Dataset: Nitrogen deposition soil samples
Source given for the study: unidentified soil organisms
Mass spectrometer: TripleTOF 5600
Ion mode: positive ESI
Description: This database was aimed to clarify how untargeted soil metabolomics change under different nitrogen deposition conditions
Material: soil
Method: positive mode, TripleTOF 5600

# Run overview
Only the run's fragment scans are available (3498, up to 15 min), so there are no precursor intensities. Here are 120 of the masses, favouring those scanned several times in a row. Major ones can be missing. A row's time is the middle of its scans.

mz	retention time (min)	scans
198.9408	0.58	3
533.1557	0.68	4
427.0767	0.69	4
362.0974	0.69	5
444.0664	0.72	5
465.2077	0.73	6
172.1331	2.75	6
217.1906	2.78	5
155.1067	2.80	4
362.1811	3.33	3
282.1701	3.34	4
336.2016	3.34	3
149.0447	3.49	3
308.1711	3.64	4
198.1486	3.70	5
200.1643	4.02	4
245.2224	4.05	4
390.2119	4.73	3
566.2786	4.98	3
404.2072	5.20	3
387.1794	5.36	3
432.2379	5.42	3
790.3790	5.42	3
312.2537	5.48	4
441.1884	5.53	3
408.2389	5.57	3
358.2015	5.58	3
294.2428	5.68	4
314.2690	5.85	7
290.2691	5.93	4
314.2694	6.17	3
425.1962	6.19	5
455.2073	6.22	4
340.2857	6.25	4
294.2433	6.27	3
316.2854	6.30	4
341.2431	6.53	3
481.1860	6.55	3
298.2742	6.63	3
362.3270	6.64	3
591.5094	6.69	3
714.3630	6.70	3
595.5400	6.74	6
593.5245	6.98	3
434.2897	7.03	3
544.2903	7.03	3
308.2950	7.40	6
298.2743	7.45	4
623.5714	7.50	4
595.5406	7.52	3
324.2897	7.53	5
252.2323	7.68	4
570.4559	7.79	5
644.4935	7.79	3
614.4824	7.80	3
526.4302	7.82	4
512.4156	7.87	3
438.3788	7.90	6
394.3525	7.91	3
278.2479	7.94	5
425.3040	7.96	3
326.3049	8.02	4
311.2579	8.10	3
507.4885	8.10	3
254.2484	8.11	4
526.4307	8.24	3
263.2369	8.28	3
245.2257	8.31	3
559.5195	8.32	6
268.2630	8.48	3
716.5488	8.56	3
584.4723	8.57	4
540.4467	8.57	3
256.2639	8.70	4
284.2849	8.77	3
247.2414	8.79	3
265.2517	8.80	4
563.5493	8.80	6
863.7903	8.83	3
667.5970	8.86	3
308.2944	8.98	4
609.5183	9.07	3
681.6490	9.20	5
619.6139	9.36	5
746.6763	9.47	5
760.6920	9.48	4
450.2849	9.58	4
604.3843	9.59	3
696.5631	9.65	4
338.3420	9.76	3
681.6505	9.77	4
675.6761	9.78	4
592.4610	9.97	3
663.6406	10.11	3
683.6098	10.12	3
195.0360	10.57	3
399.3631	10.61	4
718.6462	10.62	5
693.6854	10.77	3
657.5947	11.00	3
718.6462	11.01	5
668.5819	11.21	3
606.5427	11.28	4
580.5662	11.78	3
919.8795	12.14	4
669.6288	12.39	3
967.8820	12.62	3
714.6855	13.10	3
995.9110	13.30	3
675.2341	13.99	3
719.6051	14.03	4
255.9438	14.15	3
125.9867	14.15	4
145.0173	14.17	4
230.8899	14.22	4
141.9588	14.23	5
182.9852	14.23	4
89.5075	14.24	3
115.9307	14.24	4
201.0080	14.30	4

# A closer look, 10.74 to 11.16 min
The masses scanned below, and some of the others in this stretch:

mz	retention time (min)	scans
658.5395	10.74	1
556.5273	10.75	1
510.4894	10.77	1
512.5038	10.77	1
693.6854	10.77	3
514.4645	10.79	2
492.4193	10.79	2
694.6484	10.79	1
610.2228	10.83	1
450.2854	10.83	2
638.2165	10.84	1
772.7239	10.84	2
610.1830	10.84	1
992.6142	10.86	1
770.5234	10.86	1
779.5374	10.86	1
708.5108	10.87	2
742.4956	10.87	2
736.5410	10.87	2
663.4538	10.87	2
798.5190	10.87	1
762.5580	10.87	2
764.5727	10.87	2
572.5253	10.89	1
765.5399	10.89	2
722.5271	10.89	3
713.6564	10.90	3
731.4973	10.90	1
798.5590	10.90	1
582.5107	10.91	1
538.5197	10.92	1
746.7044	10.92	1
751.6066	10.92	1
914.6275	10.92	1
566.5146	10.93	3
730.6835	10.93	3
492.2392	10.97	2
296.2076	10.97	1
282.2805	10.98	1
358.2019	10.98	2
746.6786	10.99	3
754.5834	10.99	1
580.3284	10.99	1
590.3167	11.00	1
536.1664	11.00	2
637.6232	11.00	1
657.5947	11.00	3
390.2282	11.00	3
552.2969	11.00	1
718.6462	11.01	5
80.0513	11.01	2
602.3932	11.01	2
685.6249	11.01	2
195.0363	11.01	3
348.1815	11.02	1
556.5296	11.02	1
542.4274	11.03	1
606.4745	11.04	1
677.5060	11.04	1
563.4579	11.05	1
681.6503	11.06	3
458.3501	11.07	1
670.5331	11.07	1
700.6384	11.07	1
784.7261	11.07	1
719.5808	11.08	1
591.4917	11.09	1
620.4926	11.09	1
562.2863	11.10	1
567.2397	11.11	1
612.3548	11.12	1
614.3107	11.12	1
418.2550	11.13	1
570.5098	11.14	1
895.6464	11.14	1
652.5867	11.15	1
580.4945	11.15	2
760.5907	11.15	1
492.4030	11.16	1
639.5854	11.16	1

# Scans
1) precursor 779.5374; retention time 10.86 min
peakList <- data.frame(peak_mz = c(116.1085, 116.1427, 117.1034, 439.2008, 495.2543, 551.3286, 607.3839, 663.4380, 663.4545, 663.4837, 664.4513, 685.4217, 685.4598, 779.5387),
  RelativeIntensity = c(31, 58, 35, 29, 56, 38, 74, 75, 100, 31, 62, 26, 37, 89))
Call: Low-mass fragments fit 117.1034 C5H13N2O+, 116.1427 C7H18N+, 116.1085 C6H14NO+. No formula scored well. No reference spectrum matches.

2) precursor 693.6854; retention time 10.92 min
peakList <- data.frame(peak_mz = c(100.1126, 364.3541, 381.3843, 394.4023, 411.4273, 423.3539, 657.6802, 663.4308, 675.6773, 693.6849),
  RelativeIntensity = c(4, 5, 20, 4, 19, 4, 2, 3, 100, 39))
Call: Best ion formula, uncertain: C44H89N2O3+.
Annotated peaks: 381.3843: C24H49N2O+ | 394.4023: C26H52NO+ | 411.4273: C26H55N2O+ | 675.6773: C44H87N2O2+ (H2O lost) | 693.6849: C44H89N2O3+ precursor

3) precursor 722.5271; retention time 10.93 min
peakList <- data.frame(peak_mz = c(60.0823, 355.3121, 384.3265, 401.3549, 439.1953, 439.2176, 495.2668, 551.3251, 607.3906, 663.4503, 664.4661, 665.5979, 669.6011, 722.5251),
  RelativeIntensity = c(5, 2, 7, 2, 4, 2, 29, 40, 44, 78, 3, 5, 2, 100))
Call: Precursor loses C3H9N to 663.4503. Low-mass fragments fit 60.0823 C3H10N+. No formula scored well. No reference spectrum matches.

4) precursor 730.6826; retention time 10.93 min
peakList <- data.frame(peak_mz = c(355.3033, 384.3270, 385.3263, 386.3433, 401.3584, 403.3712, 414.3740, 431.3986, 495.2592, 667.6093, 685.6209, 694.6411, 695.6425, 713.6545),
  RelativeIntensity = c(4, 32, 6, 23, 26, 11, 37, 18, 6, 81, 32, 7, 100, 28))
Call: Precursor loses NH3 to 713.6545, H2O + NH3 to 695.6425, C2H7N to 685.6209. Candidate ion formulas, none certain: C46H88N3O3+, score 0.17. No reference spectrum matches.

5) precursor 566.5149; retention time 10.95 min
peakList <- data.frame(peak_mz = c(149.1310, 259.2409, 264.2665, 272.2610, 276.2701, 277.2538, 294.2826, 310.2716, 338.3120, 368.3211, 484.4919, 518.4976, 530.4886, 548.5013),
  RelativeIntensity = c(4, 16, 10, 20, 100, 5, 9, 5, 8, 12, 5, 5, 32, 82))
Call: Ion C35H68NO4+, likely [M+H]+ of C35H67NO4; structure open. Likely class: Sphingolipids.
Annotated peaks: 259.2409: C19H31+ | 264.2665: C18H34N+ | 272.2610: C16H34NO2+ | 276.2701: C19H34N+ | 277.2538: C19H33O+ | 310.2716: C19H36NO2+ | 484.4919: C34H62N+ | 518.4976: C34H64NO2+ (CH4O2 lost) | 530.4886: C35H64NO2+ (2 H2O lost) | 548.5013: C35H66NO3+ (H2O lost)

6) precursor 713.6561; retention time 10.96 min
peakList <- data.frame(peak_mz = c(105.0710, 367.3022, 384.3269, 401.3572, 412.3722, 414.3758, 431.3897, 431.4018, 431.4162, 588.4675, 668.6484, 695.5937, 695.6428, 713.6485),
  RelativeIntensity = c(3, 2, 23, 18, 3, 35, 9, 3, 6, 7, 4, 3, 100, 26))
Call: Best ion formula, uncertain: C46H85N2O3+.
Annotated peaks: 384.3269: C26H42NO+ | 401.3572: C26H45N2O+ | 414.3758: C28H48NO+ | 431.3897: C29H51O2+ | 695.6428: C46H83N2O2+ (H2O lost) | 713.6485: C46H85N2O3+ precursor

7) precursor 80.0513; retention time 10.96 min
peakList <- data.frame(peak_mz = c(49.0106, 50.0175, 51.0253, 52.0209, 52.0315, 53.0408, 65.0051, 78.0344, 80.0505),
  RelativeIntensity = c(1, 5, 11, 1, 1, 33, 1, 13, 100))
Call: Ion formula C5H6N+; adduct and structure open.

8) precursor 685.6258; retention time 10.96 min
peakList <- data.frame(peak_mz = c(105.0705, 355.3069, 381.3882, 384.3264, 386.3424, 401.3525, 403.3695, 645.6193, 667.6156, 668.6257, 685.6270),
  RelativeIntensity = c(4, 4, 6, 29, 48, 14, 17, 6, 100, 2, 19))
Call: Ion C44H81N2O3+, likely [M+H]+ of C44H80N2O3; structure open.
Structure candidates for C44H80N2O3 [M+H]+, most likely first: CCCCCCCCCCCCCCCCCC(=O)NCc1cccc(CNC(=O)CCCCCCCCCCC(O)CCCCCC)c1 (23%) | CCCCCCCCCCCCCCCCCC(=O)NCc1cccc(CNC(=O)CCCCCCCCCCCCCCCCCO)c1 (in silico) (3%) | not listed (74%)
Annotated peaks: 105.0705: C8H9+ | 381.3882: C24H49N2O+ | 384.3264: C26H42NO+ | 386.3424: C26H44NO+ | 401.3525: C26H45N2O+ | 403.3695: C26H47N2O+ | 645.6193: C43H81O3+ (CN2 lost) | 667.6156: C44H79N2O2+ (H2O lost) | 685.6270: C44H81N2O3+ precursor

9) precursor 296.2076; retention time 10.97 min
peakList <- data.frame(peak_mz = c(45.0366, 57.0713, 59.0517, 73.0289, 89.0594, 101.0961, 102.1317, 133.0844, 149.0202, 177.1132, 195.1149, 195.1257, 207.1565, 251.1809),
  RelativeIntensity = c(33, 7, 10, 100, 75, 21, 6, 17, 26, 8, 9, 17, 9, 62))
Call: Low-mass fragments fit 89.0594 C4H9O2+, 73.0289 C3H5O2+, 57.0713 C4H9+. No formula scored well. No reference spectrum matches.

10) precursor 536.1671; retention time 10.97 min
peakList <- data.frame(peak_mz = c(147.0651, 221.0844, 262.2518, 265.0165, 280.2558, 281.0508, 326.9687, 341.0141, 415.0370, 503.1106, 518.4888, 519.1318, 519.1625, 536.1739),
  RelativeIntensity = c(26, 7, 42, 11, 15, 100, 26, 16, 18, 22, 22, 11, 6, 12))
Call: Reads as siloxane background ion.

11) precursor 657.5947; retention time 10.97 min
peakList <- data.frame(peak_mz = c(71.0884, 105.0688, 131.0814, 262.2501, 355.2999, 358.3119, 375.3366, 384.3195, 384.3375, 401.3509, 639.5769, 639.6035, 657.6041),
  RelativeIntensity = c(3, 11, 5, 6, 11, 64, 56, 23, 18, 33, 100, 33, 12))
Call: Ion C42H77N2O3+, likely [M+H]+ of C42H76N2O3; structure open.
Annotated peaks: 105.0688: C8H9+ | 131.0814: C5H11N2O2+ | 355.2999: C25H39O+ | 358.3119: C24H40NO+ | 375.3366: C24H43N2O+ | 401.3509: C26H45N2O+ | 639.5769: C42H75N2O2+ (H2O lost)

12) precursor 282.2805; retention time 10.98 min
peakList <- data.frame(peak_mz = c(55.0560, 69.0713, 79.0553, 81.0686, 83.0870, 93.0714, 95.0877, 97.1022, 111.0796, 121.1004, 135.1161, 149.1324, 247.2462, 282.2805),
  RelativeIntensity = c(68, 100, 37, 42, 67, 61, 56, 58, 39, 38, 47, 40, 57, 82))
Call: A weak lead: FA 18:1 amide, C18H35NO, [M+H]+.
Annotated peaks: 69.0713: C5H9+ | 79.0553: C6H7+ | 81.0686: C6H9+ | 83.0870: C6H11+ | 93.0714: C7H9+ | 97.1022: C7H13+ | 111.0796: C7H11O+ | 121.1004: C9H13+ | 135.1161: C10H15+ | 149.1324: C11H17+ | 282.2805: C18H36NO+ precursor

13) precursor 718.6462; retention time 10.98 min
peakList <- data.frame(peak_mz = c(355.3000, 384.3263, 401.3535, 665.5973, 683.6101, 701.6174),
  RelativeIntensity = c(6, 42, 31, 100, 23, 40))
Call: Ion C44H84N3O4+, likely [M+NH4]+ of C44H80N2O4; structure open.
Annotated peaks: 355.3000: C25H39O+ | 401.3535: C26H45N2O+ | 665.5973: C44H77N2O2+ (2 H2O + NH3 lost) | 683.6101: C44H79N2O3+ (H2O + NH3 lost) | 701.6174: C44H81N2O4+ (NH3 lost)

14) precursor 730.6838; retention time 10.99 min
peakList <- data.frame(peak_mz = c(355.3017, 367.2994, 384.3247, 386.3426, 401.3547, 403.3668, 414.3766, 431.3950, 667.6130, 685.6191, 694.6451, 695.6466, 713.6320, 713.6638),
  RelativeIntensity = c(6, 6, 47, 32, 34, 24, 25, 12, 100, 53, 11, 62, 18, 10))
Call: Precursor loses H2O + NH3 to 695.6466. Candidate ion formulas, none certain: C46H88N3O3+, score 0.43. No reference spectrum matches.

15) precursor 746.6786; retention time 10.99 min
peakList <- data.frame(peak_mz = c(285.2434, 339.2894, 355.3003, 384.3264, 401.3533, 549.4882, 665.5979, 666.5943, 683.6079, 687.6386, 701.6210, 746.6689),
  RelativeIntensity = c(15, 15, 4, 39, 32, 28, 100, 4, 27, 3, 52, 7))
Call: Precursor loses C2H7N to 701.6210. Candidate ion formulas, none certain: C46H88N3O4+, score 0.17. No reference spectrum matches.

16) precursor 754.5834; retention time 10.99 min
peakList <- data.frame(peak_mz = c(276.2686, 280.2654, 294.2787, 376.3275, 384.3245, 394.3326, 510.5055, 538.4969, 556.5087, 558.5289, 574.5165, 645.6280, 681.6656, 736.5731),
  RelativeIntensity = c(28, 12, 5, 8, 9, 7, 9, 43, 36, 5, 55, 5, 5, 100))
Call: Lipid HexCer 37:3;O3 (C43H79NO9, [M+H]+); chains and positions are not fixed.
Annotated peaks: 276.2686: C19H34N+ | 280.2654: C18H34NO+ | 294.2787: C19H36NO+ | 384.3245: C26H42NO+ | 394.3326: C24H44NO3+ | 510.5055: C36H64N+ | 556.5087: C37H66NO2+ | 558.5289: C37H68NO2+ | 574.5165: C37H68NO3+ | 736.5731: C43H78NO8+ (H2O lost)

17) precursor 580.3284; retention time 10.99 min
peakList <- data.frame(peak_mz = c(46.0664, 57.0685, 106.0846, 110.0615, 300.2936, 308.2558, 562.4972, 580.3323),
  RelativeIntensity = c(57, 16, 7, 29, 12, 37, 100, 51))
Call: Low-mass fragments fit 110.0615 C6H8NO+, 57.0685 C4H9+, 46.0664 C2H8N+. No formula scored well. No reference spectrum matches.

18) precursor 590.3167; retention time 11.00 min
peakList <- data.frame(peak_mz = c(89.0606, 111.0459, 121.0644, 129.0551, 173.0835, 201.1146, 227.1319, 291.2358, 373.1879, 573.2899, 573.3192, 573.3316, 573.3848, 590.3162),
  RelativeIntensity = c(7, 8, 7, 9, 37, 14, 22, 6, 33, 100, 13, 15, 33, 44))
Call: Ion formula C28H48NO12+; adduct and structure open. This scan alone may not settle the call.
Annotated peaks: 89.0606: C4H9O2+ | 121.0644: C8H9O+ | 129.0551: C6H9O3+ | 373.1879: C18H29O8+ | 573.2899: C28H45O12+ (NH3 lost) | 590.3162: C28H48NO12+ precursor

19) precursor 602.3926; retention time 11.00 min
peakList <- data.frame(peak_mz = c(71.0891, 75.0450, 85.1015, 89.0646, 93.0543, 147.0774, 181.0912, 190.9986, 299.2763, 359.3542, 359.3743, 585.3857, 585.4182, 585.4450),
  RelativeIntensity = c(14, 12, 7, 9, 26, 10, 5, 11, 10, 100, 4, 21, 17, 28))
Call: Low-mass fragments fit 93.0543 C3H9O3+, 85.1015 C6H13+, 75.0450 C3H7O2+. No formula scored well. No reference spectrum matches.

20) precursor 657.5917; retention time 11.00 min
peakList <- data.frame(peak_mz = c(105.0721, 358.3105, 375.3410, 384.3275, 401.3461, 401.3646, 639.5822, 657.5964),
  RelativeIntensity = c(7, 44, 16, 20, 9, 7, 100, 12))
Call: Ion C42H77N2O3+, likely [M+H]+ of C42H76N2O3; structure open.
Annotated peaks: 358.3105: C24H40NO+ | 375.3410: C24H43N2O+ | 384.3275: C26H42NO+ | 639.5822: C42H75N2O2+ (H2O lost) | 657.5964: C42H77N2O3+ precursor

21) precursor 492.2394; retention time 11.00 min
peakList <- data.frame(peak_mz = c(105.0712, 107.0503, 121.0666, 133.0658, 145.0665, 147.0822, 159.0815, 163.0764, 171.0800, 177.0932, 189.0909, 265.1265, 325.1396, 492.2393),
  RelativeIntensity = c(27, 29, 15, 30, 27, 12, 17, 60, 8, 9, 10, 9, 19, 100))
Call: Ion C29H34NO6+, likely [M+NH4]+ of C29H30O6; structure open.
Structure candidates for C29H30O6 [M+NH4]+, most likely first: c1ccc(OCC2CO2)c(Cc2cccc(Cc3ccccc3OCC3CO3)c2OCC2CO2)c1 (9%) | CC(c1ccc(OCC2CO2)cc1)(c1ccc(OCC2CO2)cc1)c1ccc(OCC2CO2)cc1 (6%) | c1cc(OCC2CO2)ccc1Cc1ccc(Cc2ccc(OCC3CO3)cc2)c(OCC2CO2)c1 (4%) | not listed (81%)
Annotated peaks: 105.0712: C8H9+ | 107.0503: C7H7O+ | 133.0658: C9H9O+ | 145.0665: C10H9O+ | 147.0822: C10H11O+ | 159.0815: C11H11O+ | 163.0764: C10H11O2+ | 171.0800: C12H11O+ | 189.0909: C12H13O2+ | 492.2393: C29H34NO6+ precursor

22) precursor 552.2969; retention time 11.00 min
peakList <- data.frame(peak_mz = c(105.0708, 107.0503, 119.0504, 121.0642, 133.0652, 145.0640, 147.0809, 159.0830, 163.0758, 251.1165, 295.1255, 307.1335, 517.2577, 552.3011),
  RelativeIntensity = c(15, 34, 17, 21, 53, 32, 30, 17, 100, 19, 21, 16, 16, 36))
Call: Best ion formula, uncertain: C32H42NO7+.
Annotated peaks: 105.0708: C8H9+ | 107.0503: C7H7O+ | 119.0504: C8H7O+ | 121.0642: C8H9O+ | 133.0652: C9H9O+ | 145.0640: C10H9O+ | 147.0809: C10H11O+ | 163.0758: C10H11O2+ | 307.1335: C20H19O3+ | 517.2577: C32H37O6+ (H2O + NH3 lost) | 552.3011: C32H42NO7+ precursor

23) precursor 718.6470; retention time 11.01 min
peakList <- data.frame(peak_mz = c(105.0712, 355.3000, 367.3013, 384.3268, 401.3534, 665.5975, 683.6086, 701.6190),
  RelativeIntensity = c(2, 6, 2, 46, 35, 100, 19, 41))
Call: Ion C44H84N3O4+, likely [M+NH4]+ of C44H80N2O4; structure open.
Annotated peaks: 355.3000: C25H39O+ | 384.3268: C26H42NO+ | 401.3534: C26H45N2O+ | 665.5975: C44H77N2O2+ (2 H2O + NH3 lost) | 683.6086: C44H79N2O3+ (H2O + NH3 lost) | 701.6190: C44H81N2O4+ (NH3 lost)

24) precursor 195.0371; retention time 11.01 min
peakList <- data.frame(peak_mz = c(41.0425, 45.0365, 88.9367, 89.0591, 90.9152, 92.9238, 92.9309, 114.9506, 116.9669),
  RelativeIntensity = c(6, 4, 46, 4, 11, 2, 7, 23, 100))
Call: Reads as inorganic or metal-containing ion.

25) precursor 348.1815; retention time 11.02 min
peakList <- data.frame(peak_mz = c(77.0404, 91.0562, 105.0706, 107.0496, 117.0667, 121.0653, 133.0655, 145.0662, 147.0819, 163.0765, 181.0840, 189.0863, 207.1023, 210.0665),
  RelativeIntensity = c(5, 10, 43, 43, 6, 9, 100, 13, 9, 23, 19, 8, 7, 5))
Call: Ion C19H26NO5+, likely [M+NH4]+ of C19H22O5; structure open.
Structure candidates for C19H22O5 [M+NH4]+, most likely first: OCC(O)COc1ccc(Cc2ccc(OCC3CO3)cc2)cc1 (13%) | OCC(O)COc1ccccc1Cc1ccccc1OCC1CO1 (6%) | OCC(O)COc1ccccc1Cc1ccc(OCC2CO2)cc1 (5%) | not listed (76%)
Annotated peaks: 105.0706: C8H9+ | 107.0496: C7H7O+ | 121.0653: C8H9O+ | 133.0655: C9H9O+ | 145.0662: C10H9O+ | 147.0819: C10H11O+ | 163.0765: C10H11O2+ | 207.1023: C12H15O3+

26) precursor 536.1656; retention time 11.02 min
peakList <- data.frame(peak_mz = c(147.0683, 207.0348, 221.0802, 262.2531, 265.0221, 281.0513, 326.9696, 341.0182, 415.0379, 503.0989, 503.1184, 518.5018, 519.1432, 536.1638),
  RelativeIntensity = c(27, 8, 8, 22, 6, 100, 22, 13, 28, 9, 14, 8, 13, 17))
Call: Reads as siloxane background ion.

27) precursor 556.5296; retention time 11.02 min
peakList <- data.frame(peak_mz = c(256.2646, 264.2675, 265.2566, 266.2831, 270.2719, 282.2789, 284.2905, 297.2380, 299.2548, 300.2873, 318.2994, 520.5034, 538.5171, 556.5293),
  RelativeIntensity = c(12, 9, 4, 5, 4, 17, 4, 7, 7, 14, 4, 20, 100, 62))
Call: Likely the lipid Cer 34:0;O3 (C34H69NO4, [M+H]+).
Annotated peaks: 256.2646: C16H34NO+ | 264.2675: C18H34N+ | 266.2831: C18H36N+ | 282.2789: C18H36NO+ | 300.2873: C18H38NO2+ | 318.2994: C18H40NO3+ | 538.5171: C34H68NO3+ (H2O lost) | 556.5293: C34H70NO4+ precursor

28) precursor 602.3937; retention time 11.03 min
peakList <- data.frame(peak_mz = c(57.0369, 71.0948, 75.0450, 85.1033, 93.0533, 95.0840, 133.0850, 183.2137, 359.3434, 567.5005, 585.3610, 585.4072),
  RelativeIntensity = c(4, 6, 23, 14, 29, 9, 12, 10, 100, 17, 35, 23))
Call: Low-mass fragments fit 93.0533 C3H9O3+, 75.0450 C3H7O2+. No formula scored well. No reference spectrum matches.

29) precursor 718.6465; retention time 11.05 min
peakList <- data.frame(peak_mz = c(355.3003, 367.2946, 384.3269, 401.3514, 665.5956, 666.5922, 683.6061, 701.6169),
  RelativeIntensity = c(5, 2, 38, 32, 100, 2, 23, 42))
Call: Ion C44H84N3O4+, likely [M+NH4]+ of C44H80N2O4; structure open.
Annotated peaks: 355.3003: C25H39O+ | 384.3269: C26H42NO+ | 401.3514: C26H45N2O+ | 665.5956: C44H77N2O2+ (2 H2O + NH3 lost) | 683.6061: C44H79N2O3+ (H2O + NH3 lost) | 701.6169: C44H81N2O4+ (NH3 lost)

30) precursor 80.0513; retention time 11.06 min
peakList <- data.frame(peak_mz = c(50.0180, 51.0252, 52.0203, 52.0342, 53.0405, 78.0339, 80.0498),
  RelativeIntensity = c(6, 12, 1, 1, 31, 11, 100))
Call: Ion formula C5H6N+; adduct and structure open.

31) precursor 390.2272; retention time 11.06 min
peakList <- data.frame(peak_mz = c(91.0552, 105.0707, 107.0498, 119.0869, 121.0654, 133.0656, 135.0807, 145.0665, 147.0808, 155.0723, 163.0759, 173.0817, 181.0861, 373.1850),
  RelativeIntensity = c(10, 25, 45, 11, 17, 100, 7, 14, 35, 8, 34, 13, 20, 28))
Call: Ion formula C22H32NO5+; adduct and structure open.
Annotated peaks: 91.0552: C7H7+ | 105.0707: C8H9+ | 107.0498: C7H7O+ | 119.0869: C9H11+ | 121.0654: C8H9O+ | 133.0656: C9H9O+ | 135.0807: C9H11O+ | 145.0665: C10H9O+ | 147.0808: C10H11O+ | 163.0759: C10H11O2+ | 173.0817: C8H13O4+ | 181.0861: C10H13O3+

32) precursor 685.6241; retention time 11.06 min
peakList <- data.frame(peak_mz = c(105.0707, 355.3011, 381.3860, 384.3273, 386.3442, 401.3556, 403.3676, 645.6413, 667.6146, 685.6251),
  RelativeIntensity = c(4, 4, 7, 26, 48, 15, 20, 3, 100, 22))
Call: Ion C44H81N2O3+, likely [M+H]+ of C44H80N2O3; structure open. Likely class: Fatty Acyls.
Structure candidates for C44H80N2O3 [M+H]+, most likely first: CCCCCCCCCCCCCCCCCC(=O)NCc1cccc(CNC(=O)CCCCCCCCCCC(O)CCCCCC)c1 (23%) | CCCCCCCCCCCCCCCCCC(=O)NCc1cccc(CNC(=O)CCCCCCCCCCCCCCCCCO)c1 (in silico) (3%) | not listed (74%)
Annotated peaks: 105.0707: C8H9+ | 381.3860: C24H49N2O+ | 384.3273: C26H42NO+ | 386.3442: C26H44NO+ | 401.3556: C26H45N2O+ | 403.3676: C26H47N2O+ | 667.6146: C44H79N2O2+ (H2O lost) | 685.6251: C44H81N2O3+ precursor

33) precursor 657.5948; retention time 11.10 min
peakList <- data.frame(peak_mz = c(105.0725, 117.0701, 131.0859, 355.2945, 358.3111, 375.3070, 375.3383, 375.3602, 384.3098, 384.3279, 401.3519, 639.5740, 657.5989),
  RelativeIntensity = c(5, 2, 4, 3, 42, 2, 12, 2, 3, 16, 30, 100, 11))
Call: Ion C42H77N2O3+, likely [M+H]+ of C42H76N2O3; structure open.

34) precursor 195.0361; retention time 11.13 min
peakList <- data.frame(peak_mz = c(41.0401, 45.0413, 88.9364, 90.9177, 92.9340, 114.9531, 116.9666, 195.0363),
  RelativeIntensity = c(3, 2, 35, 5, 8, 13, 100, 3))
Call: Reads as inorganic or metal-containing ion.

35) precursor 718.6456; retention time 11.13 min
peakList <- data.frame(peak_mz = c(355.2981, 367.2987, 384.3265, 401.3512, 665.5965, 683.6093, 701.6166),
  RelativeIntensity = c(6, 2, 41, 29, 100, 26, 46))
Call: Ion C44H84N3O4+, likely [M+NH4]+ of C44H80N2O4; structure open.
Annotated peaks: 401.3512: C26H45N2O+ | 665.5965: C44H77N2O2+ (2 H2O + NH3 lost) | 683.6093: C44H79N2O3+ (H2O + NH3 lost) | 701.6166: C44H81N2O4+ (NH3 lost)

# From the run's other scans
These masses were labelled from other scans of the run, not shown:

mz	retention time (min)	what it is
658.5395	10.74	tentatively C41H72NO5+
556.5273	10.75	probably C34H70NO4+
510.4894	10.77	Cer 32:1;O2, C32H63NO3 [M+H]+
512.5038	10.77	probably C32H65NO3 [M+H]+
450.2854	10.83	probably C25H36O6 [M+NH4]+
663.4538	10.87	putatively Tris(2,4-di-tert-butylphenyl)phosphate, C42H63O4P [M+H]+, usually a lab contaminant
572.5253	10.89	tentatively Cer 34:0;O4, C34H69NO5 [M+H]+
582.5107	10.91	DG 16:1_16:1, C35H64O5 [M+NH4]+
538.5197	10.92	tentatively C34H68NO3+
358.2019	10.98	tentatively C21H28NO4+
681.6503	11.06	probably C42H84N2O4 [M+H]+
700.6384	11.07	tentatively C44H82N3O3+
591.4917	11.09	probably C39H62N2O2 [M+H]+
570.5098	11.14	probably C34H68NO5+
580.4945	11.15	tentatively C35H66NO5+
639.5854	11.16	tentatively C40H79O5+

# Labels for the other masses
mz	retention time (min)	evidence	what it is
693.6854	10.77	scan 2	tentatively C44H89N2O3+
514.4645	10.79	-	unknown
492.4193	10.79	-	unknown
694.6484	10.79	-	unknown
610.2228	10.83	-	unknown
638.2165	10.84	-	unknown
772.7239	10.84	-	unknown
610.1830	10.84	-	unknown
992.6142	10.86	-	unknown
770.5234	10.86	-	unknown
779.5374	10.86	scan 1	unknown
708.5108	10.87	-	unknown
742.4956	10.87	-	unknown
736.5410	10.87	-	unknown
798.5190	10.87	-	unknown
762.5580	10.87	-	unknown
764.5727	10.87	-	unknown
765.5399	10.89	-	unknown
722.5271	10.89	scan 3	unknown
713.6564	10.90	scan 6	tentatively C46H85N2O3+
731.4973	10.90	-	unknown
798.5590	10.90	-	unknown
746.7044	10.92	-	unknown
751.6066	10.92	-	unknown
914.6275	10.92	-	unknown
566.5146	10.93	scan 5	probably C35H67NO4 [M+H]+
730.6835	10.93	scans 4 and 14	unknown
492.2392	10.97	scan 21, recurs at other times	probably C29H30O6 [M+NH4]+ (perhaps background, or a peak's tail)
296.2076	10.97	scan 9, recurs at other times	unknown (perhaps background, or a peak's tail)
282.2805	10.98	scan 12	tentatively FA 18:1 amide, C18H35NO [M+H]+, usually a lab contaminant
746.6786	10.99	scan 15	unknown
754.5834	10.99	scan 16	HexCer 37:3;O3, C43H79NO9 [M+H]+
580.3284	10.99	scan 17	unknown
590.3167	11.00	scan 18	probably C28H48NO12+
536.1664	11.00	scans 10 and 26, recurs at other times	probably a siloxane background ion (perhaps background, or a peak's tail)
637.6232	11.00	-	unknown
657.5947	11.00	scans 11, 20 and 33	probably C42H76N2O3 [M+H]+
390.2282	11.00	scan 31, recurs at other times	C22H32NO5+ (perhaps background, or a peak's tail)
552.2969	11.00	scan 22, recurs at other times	tentatively C32H42NO7+ (perhaps background, or a peak's tail)
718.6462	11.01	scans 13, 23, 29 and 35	probably C44H80N2O4 [M+NH4]+
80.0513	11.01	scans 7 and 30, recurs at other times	probably C5H6N+ (perhaps background, or a peak's tail)
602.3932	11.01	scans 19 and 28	unknown
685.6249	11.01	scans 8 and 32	probably C44H80N2O3 [M+H]+
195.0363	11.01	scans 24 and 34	probably an inorganic or metal-containing ion
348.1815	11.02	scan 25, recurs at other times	probably C19H22O5 [M+NH4]+ (perhaps background, or a peak's tail)
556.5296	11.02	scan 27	likely Cer 34:0;O3, C34H69NO4 [M+H]+
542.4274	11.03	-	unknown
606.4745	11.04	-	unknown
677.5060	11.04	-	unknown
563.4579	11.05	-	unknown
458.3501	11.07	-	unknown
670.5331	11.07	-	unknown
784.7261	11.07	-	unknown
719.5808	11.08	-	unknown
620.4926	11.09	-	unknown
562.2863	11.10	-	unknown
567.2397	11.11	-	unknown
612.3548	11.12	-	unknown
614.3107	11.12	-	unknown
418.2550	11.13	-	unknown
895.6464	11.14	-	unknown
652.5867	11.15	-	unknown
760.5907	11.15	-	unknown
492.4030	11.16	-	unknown